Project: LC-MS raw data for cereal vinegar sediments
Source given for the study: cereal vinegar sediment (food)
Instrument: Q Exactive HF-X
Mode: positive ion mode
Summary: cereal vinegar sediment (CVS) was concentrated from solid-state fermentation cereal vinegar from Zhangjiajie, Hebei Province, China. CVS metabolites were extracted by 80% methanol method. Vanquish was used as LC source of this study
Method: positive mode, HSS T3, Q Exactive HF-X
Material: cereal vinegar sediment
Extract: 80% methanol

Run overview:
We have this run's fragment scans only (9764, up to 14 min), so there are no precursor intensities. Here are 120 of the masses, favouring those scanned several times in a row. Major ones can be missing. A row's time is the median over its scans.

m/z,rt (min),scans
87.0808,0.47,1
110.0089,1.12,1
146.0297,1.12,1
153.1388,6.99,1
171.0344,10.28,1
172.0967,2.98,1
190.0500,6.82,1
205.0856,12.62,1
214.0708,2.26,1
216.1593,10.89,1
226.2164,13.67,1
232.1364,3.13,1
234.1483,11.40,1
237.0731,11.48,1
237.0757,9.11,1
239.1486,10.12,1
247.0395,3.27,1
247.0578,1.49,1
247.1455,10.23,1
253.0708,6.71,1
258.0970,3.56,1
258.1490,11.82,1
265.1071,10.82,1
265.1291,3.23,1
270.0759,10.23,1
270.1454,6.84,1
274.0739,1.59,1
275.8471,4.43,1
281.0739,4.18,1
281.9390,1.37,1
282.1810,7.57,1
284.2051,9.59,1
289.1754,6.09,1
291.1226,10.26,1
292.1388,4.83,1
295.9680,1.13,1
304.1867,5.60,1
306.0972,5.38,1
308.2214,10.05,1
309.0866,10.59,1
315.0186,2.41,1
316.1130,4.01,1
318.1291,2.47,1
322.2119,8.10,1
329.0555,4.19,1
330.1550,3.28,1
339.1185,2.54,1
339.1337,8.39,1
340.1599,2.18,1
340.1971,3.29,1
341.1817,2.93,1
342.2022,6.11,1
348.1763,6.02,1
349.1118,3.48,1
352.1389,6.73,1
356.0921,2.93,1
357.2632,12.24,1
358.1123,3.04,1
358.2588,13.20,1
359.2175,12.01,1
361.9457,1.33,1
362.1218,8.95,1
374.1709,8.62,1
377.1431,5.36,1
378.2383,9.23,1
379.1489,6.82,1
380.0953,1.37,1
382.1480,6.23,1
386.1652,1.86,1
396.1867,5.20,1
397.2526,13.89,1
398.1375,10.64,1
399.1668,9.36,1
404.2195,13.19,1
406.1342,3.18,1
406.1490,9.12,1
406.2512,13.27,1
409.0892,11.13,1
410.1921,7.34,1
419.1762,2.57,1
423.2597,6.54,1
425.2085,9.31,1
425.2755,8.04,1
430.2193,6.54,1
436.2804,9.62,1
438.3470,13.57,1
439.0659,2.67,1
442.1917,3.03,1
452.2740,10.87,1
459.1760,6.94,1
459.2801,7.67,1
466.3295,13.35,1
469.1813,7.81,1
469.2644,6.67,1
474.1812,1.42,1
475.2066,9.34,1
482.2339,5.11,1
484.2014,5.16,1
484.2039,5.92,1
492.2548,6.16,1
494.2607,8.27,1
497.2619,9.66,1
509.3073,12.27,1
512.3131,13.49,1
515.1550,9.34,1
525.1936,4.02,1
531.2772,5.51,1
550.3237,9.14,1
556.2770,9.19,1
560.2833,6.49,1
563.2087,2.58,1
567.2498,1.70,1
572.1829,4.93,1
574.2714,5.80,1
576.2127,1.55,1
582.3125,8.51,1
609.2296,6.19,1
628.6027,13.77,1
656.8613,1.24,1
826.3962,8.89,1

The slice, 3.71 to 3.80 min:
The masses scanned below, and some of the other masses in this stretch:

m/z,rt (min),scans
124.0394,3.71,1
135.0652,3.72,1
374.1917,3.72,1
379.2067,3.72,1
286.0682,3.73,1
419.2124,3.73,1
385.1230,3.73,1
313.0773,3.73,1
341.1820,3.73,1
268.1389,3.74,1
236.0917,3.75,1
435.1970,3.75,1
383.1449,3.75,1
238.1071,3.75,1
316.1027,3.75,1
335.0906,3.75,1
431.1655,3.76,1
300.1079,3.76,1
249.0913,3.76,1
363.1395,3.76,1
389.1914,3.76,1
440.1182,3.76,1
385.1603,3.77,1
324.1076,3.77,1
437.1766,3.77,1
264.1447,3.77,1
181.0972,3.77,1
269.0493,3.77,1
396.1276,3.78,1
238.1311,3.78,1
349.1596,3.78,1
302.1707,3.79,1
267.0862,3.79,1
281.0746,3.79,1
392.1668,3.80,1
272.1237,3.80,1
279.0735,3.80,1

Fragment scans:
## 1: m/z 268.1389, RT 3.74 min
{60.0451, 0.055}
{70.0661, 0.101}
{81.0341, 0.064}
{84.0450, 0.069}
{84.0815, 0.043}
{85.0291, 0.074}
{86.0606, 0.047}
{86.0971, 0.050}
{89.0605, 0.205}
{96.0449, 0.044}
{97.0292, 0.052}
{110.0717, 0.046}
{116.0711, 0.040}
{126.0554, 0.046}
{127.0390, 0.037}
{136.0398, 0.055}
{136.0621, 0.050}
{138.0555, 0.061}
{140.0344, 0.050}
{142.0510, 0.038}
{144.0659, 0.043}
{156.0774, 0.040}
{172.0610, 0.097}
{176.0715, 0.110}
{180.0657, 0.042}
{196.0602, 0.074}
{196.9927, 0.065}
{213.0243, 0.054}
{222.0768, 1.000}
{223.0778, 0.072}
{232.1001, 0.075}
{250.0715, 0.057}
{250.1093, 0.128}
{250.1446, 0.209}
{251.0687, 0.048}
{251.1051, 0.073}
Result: Best ion formula, uncertain: C10H22NO7+.

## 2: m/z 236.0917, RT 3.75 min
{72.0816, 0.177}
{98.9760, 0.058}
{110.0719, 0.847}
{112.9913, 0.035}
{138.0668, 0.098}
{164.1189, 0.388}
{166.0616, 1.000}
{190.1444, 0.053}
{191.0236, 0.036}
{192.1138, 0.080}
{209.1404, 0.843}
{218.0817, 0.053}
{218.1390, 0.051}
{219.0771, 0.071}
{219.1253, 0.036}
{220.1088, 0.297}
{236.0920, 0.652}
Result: Best ion formula, uncertain: C12H14NO4+. Another ion of the same compound would help confirm this.

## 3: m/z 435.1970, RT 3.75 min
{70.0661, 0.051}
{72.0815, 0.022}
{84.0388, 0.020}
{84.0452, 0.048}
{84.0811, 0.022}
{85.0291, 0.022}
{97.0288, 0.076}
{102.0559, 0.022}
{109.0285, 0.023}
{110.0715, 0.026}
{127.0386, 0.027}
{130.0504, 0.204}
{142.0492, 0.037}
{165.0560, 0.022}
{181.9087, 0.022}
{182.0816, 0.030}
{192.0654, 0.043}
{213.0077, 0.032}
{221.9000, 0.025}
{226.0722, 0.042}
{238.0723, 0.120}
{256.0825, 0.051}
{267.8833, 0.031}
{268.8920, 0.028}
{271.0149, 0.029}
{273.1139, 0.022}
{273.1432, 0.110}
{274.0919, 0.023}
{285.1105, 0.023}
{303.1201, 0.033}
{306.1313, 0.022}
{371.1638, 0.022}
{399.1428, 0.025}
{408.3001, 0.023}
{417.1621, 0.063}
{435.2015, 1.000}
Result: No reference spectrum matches. Formula: undetermined. Small ions: 130.0504 C5H8NO3+, 110.0715 C5H8N3+, 109.0285 C6H5O2+, 97.0288 C5H5O2+, 84.0452 C4H6NO+. Possible markers: 84.0452 (glutamate or glutamine fragment).

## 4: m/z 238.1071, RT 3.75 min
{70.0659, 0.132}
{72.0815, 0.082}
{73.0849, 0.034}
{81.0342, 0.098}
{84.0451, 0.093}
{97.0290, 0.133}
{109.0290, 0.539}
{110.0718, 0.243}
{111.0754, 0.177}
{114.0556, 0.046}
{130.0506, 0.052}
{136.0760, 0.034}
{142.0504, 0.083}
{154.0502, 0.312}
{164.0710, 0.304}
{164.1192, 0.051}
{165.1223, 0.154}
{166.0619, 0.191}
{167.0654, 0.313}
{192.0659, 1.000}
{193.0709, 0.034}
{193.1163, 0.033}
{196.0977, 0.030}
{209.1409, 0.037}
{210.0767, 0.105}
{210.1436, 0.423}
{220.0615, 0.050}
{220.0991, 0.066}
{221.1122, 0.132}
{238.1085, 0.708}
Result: Ion formula C12H16NO4+; adduct and structure open.

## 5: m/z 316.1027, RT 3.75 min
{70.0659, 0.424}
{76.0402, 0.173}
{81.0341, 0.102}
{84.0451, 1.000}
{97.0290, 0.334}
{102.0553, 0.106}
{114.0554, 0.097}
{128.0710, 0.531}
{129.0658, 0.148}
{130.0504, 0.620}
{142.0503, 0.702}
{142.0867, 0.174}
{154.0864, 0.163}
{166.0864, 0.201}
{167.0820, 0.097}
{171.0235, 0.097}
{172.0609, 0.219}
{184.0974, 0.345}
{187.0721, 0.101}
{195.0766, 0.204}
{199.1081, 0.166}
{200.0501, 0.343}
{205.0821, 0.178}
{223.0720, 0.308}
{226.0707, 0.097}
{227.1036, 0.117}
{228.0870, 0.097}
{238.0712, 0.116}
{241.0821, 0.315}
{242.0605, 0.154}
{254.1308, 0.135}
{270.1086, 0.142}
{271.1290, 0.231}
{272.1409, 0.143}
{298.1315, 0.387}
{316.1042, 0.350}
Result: Best formula C13H17NO8 as [M+H]+; not identified further.

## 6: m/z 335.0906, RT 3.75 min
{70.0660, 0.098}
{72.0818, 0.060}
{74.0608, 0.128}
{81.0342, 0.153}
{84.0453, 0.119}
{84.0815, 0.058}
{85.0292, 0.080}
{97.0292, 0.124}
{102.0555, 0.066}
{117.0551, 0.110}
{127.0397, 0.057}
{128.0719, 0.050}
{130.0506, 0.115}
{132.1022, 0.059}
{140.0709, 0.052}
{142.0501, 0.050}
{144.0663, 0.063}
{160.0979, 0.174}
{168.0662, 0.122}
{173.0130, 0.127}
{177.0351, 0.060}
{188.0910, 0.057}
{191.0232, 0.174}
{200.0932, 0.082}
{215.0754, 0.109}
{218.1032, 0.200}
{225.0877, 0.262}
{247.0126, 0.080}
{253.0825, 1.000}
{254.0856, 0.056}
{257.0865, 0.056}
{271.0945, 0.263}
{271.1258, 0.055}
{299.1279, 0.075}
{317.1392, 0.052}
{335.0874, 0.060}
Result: C12H19N2O7S+ fits the precursor's mass; [M+H]+ of C12H18N2O7S. Structure not assigned.

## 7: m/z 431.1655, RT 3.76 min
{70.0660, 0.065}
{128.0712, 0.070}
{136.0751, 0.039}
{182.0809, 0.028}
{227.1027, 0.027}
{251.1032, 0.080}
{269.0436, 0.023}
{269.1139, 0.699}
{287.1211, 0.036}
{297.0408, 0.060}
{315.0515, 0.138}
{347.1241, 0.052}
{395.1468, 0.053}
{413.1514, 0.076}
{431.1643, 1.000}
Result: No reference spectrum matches. Formula: undetermined. Mass differences fit C6H10O5 to 269.1139, C6H12O6 to 251.1032. Small ions: 128.0712 C6H10NO2+, 70.0660 C4H8N+.

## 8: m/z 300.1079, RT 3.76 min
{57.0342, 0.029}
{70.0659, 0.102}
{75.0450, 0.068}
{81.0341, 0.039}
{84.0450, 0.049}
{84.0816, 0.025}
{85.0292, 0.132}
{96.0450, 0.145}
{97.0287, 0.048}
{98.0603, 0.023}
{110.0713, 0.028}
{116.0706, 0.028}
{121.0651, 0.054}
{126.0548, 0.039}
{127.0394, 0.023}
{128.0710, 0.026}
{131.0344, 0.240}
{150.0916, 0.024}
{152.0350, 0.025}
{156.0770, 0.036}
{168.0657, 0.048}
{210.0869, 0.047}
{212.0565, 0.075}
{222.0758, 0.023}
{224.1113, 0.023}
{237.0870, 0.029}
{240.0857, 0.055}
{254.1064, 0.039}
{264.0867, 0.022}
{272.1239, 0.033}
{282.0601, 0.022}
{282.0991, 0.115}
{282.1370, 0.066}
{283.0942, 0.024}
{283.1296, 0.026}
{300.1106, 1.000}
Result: Ion formula C13H18NO7+; adduct and structure open.

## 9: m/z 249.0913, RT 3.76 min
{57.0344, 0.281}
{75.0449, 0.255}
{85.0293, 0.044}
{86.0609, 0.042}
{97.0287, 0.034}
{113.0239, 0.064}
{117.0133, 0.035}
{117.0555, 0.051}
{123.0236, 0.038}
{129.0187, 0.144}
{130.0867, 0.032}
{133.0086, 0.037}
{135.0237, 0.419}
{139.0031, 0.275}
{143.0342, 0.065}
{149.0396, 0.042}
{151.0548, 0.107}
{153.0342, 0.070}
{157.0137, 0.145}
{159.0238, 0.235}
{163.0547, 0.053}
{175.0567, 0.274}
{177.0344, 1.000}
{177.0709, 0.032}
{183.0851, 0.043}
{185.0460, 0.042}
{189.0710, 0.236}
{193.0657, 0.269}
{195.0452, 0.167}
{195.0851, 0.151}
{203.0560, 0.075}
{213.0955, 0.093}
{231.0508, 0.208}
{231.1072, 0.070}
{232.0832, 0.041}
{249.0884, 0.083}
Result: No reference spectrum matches. Candidate ion formulas, none certain: C17H13O2+, score 0.71. Mass differences fit C2H4O2 to 189.0710. Small ions: 75.0449 C3H7O2+.

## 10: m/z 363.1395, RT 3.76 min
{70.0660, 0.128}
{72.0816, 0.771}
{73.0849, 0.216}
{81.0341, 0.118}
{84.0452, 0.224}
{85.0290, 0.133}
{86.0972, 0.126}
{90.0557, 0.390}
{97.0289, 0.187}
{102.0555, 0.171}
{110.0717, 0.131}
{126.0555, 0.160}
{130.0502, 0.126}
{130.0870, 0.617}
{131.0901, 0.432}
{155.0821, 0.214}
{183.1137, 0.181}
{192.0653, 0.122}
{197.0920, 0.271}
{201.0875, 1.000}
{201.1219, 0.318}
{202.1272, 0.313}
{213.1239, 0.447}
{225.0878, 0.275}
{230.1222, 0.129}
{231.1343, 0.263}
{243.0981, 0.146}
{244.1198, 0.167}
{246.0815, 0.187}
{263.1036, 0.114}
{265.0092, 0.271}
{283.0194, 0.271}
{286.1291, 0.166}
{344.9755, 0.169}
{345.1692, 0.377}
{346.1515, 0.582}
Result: Best ion formula, uncertain: C14H23N2O9+.

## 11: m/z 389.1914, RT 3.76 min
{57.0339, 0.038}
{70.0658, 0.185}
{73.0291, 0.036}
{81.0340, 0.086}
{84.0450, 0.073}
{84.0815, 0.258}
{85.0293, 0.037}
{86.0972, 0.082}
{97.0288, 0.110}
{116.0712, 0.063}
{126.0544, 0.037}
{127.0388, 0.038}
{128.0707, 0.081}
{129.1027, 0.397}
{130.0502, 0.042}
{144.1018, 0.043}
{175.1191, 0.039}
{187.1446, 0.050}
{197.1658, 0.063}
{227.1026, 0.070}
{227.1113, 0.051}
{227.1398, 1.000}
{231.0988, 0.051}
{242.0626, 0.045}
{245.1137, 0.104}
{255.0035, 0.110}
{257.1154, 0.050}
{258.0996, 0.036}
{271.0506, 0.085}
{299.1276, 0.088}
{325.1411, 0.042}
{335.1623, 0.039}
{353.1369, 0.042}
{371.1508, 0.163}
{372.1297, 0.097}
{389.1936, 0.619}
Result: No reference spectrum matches. Candidate ion formulas, none certain: C17H29N2O8+, score 0.48. Mass differences fit C6H10O5 to 227.1398. Small ions: 129.1027 C6H13N2O+, 97.0288 C5H5O2+, 84.0815 C5H10N+, 81.0340 C5H5O+, 70.0658 C4H8N+. Possible markers: 84.0815 (lysine or pipecolate immonium), 70.0658 (proline immonium).

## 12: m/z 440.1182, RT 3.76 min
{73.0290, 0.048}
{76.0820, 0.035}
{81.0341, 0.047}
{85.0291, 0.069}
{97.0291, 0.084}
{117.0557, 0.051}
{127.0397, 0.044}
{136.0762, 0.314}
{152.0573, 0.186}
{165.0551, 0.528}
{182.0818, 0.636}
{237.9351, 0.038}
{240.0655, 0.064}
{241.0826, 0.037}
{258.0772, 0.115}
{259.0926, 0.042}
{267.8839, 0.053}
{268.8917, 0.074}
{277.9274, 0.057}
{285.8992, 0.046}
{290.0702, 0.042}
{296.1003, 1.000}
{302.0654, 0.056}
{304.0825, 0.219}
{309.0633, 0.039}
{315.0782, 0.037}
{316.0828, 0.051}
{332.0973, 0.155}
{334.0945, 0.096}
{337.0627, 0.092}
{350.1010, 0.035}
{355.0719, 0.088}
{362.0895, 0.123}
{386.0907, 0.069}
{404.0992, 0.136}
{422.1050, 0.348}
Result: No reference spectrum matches. Candidate ion formulas, none certain: C20H26NO6S2+, score 0.22. Mass differences fit 2 H2O to 404.0992. Small ions: 136.0762 C8H10NO+, 117.0557 C5H9O3+, 97.0291 C5H5O2+, 85.0291 C4H5O2+. Possible markers: 136.0762 (tyrosine immonium).

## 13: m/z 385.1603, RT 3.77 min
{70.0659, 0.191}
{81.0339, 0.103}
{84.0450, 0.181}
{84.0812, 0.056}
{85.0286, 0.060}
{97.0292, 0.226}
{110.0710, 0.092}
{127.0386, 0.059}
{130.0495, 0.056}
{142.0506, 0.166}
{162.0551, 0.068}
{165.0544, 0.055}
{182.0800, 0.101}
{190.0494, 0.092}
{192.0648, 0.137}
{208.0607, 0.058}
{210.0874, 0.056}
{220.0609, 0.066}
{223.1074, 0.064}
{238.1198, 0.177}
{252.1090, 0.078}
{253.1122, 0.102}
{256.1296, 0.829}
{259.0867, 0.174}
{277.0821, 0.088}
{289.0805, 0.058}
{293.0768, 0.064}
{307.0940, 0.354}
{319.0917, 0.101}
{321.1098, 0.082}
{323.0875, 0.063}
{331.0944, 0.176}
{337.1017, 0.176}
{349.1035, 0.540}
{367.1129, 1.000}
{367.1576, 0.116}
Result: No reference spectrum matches. Formula: undetermined. Small ions: 142.0506 C6H8NO3+, 97.0292 C5H5O2+, 84.0450 C4H6NO+, 81.0339 C5H5O+, 70.0659 C4H8N+. Possible markers: 84.0450 (glutamate or glutamine fragment), 70.0659 (proline immonium).

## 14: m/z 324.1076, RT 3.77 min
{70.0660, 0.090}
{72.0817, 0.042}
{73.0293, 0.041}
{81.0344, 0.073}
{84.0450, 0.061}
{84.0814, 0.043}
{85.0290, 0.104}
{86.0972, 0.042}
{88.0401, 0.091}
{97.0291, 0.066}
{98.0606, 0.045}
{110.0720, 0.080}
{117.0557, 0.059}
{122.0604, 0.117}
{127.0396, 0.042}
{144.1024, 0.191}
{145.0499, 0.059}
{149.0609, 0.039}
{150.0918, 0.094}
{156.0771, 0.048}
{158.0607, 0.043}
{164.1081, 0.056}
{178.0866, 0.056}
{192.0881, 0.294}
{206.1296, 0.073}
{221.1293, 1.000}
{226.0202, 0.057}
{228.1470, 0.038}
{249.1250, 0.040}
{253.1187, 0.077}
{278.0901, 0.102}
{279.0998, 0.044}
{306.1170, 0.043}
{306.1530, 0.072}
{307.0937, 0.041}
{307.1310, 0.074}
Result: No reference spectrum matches. Formula: undetermined. Small ions: 150.0918 C9H12NO+, 144.1024 C7H14NO2+, 122.0604 C7H8NO+, 88.0401 C3H6NO2+, 85.0290 C4H5O2+.

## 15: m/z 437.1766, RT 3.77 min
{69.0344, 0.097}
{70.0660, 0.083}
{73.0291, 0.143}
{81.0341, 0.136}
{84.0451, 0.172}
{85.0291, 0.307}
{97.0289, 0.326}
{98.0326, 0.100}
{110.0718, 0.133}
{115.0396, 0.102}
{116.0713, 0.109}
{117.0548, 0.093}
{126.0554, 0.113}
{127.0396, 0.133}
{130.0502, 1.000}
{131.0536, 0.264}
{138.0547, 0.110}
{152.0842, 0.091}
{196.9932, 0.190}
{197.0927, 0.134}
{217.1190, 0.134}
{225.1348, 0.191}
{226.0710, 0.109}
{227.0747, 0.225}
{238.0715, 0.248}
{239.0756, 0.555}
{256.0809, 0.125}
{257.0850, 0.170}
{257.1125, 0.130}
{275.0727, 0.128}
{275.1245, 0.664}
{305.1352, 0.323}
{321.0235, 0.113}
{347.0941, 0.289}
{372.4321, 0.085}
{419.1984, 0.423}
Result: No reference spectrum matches. Formula: undetermined. Mass differences fit C5H8O4 to 305.1352, C6H10O5 to 275.1245. Small ions: 130.0502 C5H8NO3+, 97.0289 C5H5O2+, 85.0291 C4H5O2+, 84.0451 C4H6NO+, 73.0291 C3H5O2+. Possible markers: 84.0451 (glutamate or glutamine fragment).

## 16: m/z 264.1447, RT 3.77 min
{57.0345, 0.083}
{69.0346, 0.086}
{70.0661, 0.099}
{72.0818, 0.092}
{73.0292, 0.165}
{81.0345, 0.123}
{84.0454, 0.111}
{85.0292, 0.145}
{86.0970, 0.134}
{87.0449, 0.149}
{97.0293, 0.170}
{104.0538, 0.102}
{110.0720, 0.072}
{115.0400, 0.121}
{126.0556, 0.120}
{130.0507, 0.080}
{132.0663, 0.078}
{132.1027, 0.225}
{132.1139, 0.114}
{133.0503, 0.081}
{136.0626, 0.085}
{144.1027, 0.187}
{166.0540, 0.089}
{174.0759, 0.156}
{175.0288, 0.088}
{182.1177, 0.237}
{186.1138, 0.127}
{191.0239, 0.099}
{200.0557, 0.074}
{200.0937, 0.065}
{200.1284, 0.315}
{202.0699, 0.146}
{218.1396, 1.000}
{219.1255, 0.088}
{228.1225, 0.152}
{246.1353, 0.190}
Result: Ion C11H22NO6+, likely [M+H]+ of C11H21NO6; structure open. Likely class: Carboxylic acids and derivatives.
Possible structures for C11H21NO6 [M+H]+ (probability): 27% CC(C)CC(NCC(=O)C(O)C(O)CO)C(=O)O; 73% something else

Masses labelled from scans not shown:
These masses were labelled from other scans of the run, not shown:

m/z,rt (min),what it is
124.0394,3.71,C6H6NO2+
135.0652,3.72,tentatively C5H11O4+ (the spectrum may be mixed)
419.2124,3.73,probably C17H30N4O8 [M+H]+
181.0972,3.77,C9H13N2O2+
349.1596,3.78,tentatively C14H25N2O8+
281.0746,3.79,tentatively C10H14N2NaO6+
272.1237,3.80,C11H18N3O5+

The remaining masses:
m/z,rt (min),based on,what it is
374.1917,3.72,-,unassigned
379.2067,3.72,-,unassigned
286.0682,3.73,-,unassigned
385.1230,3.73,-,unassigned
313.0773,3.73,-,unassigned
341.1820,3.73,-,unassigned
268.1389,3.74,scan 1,tentatively C10H22NO7+
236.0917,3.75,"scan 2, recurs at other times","tentatively C12H14NO4+ (perhaps background, or a peak's tail)"
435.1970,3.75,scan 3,unassigned
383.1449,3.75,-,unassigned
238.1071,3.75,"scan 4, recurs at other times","C12H16NO4+ (perhaps background, or a peak's tail)"
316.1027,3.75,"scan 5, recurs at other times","probably C13H17NO8 [M+H]+ (perhaps background, or a peak's tail)"
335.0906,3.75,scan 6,probably C12H18N2O7S [M+H]+
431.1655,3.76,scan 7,unassigned
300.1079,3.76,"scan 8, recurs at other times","C13H18NO7+ (perhaps background, or a peak's tail)"
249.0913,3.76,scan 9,unassigned
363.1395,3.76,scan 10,tentatively C14H23N2O9+
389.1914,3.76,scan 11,unassigned
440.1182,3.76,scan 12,unassigned
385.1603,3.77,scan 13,unassigned
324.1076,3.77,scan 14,unassigned
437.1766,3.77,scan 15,unassigned
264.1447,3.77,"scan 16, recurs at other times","probably C11H21NO6 [M+H]+ (perhaps background, or a peak's tail)"
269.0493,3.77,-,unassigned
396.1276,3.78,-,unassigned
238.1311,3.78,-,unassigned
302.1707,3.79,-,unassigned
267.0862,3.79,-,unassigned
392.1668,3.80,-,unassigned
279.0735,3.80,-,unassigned